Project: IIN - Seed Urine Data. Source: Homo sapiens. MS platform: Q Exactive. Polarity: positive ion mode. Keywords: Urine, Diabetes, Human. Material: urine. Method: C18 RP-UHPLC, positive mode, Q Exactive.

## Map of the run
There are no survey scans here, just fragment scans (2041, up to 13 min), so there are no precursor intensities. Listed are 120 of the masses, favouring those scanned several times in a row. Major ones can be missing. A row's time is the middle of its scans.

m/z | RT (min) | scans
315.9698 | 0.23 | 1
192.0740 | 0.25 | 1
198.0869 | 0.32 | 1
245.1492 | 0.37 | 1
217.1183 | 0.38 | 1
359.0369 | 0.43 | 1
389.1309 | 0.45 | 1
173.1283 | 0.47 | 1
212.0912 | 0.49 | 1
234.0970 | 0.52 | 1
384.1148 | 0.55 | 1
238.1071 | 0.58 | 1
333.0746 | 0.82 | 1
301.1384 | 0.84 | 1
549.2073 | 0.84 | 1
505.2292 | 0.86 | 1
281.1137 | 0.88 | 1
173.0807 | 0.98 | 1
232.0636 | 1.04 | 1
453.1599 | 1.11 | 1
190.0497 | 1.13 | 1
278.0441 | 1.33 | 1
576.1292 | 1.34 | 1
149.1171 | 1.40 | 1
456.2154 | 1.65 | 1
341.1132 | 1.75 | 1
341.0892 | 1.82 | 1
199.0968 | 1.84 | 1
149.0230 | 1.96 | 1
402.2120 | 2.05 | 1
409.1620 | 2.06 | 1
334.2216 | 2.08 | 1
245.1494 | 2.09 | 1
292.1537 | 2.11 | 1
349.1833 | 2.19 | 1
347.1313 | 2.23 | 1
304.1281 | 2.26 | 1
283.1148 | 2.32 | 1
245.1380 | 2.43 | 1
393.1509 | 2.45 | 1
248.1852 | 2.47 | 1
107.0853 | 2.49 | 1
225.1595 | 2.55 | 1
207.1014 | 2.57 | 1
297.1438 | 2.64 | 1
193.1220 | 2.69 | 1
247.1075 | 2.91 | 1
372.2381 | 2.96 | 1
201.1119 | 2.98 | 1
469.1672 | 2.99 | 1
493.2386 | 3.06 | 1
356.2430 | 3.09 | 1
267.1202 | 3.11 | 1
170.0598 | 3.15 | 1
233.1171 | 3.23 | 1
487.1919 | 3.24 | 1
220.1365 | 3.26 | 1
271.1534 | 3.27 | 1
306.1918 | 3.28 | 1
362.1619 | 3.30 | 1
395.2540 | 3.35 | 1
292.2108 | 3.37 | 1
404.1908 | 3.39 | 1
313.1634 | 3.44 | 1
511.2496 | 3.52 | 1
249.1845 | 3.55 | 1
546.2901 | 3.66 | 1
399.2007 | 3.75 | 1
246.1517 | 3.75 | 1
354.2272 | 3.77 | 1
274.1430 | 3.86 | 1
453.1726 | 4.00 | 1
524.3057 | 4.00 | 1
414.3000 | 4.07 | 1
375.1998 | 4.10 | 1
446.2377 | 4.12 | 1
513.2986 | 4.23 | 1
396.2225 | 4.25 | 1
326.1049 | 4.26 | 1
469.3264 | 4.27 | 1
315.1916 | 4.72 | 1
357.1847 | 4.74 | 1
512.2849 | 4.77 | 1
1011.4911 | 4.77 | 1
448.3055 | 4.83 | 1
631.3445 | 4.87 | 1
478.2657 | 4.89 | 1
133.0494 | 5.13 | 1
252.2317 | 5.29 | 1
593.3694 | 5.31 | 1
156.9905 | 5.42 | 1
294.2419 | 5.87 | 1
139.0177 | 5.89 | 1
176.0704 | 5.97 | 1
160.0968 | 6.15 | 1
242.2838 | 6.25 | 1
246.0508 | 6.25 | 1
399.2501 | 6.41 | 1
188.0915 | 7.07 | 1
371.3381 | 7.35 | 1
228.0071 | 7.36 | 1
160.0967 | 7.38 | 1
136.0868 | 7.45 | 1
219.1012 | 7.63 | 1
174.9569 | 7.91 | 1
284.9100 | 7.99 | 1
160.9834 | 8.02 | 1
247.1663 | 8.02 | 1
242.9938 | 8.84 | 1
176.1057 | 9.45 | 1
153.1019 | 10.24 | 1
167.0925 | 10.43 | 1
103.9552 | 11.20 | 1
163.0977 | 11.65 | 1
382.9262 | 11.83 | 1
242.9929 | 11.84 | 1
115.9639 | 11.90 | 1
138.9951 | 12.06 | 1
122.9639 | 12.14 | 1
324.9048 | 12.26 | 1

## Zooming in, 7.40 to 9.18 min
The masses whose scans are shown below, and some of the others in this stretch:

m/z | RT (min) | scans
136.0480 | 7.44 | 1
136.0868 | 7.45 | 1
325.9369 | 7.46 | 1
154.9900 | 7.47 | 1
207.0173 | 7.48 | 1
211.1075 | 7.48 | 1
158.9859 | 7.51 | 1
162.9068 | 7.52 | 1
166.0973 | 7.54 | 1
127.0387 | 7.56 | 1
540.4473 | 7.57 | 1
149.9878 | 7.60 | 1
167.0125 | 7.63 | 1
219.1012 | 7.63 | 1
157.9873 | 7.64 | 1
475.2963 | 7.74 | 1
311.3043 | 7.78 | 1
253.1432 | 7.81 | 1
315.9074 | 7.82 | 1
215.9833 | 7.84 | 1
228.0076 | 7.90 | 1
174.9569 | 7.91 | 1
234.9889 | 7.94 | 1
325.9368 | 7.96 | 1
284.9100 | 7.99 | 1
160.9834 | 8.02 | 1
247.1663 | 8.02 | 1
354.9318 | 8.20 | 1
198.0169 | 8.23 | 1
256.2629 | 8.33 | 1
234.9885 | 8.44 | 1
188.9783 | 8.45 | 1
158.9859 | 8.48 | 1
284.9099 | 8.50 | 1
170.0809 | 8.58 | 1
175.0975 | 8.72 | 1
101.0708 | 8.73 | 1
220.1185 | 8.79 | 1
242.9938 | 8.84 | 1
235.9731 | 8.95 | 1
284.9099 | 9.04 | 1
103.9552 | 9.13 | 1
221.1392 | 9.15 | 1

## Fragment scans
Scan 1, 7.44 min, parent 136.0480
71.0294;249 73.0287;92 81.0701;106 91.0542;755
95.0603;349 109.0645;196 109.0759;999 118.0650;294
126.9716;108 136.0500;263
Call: Small ions: 81.0701 C6H9+, 73.0287 C3H5O2+.

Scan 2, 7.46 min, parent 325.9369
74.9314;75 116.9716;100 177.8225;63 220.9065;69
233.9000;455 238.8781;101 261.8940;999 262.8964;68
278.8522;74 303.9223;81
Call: Likely inorganic or metal-containing ion.

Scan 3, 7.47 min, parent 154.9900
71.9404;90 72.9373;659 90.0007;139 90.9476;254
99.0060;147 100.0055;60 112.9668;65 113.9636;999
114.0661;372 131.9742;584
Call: Likely iron adduct ion: FeC4H7N2O+.

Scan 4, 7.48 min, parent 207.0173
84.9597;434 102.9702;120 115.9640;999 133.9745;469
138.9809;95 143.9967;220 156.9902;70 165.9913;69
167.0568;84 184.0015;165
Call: Likely inorganic or metal-containing ion.

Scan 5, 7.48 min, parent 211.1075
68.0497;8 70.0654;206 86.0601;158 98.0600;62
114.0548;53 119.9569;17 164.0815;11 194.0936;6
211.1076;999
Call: Tentatively Cyclic-Pro-hyp, O=C1C2CC(O)CN2C(=O)C2CCCN12 or a related isomer (C10H14N2O3, [M+H]+). Class: Carboxylic acids and derivatives.
Peak assignments:
- 70.0654 = C4H8N+
- 86.0601 = C4H8NO+
- 98.0600 = C5H8NO+
- 114.0548 = C5H8NO2+ loss of C5H7NO
- 211.1076 = C10H15N2O3+ (precursor)

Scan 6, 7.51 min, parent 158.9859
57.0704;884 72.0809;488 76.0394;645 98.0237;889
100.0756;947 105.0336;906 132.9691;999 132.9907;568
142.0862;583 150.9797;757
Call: Likely inorganic or metal-containing ion. A better scan would help confirm this.

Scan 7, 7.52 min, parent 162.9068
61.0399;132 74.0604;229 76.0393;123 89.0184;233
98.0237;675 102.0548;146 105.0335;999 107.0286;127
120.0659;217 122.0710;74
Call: Unassigned.

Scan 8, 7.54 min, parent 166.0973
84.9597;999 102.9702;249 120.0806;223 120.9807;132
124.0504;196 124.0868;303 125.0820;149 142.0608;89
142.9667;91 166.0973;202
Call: Tentative composition C8H12N3O+. A better scan would help confirm this. Much of the strong signal is not assigned to this ion.

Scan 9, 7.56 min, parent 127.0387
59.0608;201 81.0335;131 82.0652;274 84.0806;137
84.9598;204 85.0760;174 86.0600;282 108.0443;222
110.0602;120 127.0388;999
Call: Losses from the precursor: CH2O2 to 81.0335. Small ions: 81.0335 C5H5O+.

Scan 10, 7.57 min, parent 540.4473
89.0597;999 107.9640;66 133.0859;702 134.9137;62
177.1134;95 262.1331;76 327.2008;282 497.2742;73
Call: Tentatively CCCCCCCCCCCCCCOCCOCCOCCOCCOCCOCCOCCO or a related isomer (C28H58O8, [M+NH4]+). Class: Organooxygen compounds.
Peak assignments:
- 327.2008 = C14H31O8+

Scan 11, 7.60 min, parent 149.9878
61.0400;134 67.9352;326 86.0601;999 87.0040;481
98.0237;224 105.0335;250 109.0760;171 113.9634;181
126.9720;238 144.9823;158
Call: Not annotated.

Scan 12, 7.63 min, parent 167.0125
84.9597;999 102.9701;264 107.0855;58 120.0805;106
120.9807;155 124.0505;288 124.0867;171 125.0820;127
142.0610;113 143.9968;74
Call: Likely inorganic or metal-containing ion. A better scan would help confirm this.

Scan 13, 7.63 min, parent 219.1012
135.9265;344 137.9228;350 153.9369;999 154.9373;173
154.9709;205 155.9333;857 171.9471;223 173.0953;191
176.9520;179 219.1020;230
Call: Tentative composition C13H15O3+. The call may need more than this one scan. Much of the strong signal is not assigned to this ion.

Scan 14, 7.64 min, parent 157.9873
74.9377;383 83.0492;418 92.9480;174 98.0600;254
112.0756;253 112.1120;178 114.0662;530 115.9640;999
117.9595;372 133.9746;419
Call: Likely inorganic or metal-containing ion. A better scan would help confirm this.

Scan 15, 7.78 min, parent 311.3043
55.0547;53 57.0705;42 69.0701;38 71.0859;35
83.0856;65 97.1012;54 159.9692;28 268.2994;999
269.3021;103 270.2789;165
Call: Likely formula C19H38N2O ([M+H]+, ion C19H39N2O+).
Peak assignments:
- 55.0547 = C4H7+
- 57.0705 = C4H9+
- 83.0856 = C6H11+
- 97.1012 = C7H13+
- 268.2994 = C18H38N+ loss of HNCO
- 270.2789 = C17H36NO+ loss of C2H3N

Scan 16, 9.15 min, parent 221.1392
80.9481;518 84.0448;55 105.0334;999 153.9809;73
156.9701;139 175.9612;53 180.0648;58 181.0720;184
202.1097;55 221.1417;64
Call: Tentative composition C11H17N4O+. This ion alone may not settle the call.
Peak assignments:
- 84.0448 = C4H6NO+
- 105.0334 = C7H5O+
- 221.1417 = C11H17N4O+ (precursor)

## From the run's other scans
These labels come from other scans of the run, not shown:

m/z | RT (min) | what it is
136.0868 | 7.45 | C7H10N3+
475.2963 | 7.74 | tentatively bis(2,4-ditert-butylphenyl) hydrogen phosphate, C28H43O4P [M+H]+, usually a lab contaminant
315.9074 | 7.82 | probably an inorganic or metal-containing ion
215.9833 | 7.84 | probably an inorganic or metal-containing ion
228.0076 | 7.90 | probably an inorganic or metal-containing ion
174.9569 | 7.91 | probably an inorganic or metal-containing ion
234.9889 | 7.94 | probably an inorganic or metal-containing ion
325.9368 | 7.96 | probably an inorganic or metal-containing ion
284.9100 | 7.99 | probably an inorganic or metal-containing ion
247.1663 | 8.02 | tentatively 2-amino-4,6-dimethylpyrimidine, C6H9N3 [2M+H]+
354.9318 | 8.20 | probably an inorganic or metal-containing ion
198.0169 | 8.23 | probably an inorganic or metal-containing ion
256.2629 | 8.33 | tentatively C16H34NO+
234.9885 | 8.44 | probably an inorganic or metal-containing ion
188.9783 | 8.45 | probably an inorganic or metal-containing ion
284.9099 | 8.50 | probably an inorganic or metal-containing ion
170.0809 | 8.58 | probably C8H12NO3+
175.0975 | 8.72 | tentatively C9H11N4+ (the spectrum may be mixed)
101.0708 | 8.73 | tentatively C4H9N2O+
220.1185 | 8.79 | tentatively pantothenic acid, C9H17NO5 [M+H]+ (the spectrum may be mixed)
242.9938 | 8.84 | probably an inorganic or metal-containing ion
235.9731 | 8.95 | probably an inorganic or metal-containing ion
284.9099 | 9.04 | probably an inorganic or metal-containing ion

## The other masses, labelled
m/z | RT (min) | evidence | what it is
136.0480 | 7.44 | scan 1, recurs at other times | unknown (perhaps background, or a peak's tail)
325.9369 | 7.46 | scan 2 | probably an inorganic or metal-containing ion
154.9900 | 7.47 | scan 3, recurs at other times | probably an iron adduct ion (perhaps background, or a peak's tail)
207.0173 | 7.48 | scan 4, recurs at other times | probably an inorganic or metal-containing ion (perhaps background, or a peak's tail)
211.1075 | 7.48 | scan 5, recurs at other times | tentatively Cyclic-Pro-hyp or an isomer, C10H14N2O3 [M+H]+ (perhaps background, or a peak's tail)
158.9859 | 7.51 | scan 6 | probably an inorganic or metal-containing ion
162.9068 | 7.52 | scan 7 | unknown
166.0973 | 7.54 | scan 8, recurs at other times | tentatively C8H12N3O+ (the spectrum may be mixed) (perhaps background, or a peak's tail)
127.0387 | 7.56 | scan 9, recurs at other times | unknown (perhaps background, or a peak's tail)
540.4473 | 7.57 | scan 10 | tentatively CCCCCCCCCCCCCCOCCOCCOCCOCCOCCOCCOCCO or an isomer, C28H58O8 [M+NH4]+, usually a lab contaminant
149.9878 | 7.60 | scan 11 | unknown
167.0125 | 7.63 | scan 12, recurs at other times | probably an inorganic or metal-containing ion (perhaps background, or a peak's tail)
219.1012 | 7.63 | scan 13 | tentatively C13H15O3+ (the spectrum may be mixed)
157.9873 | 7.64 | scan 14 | probably an inorganic or metal-containing ion
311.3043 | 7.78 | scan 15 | probably C19H38N2O [M+H]+
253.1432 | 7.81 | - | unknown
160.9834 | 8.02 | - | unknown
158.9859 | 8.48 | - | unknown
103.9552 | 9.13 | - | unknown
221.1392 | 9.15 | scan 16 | tentatively C11H17N4O+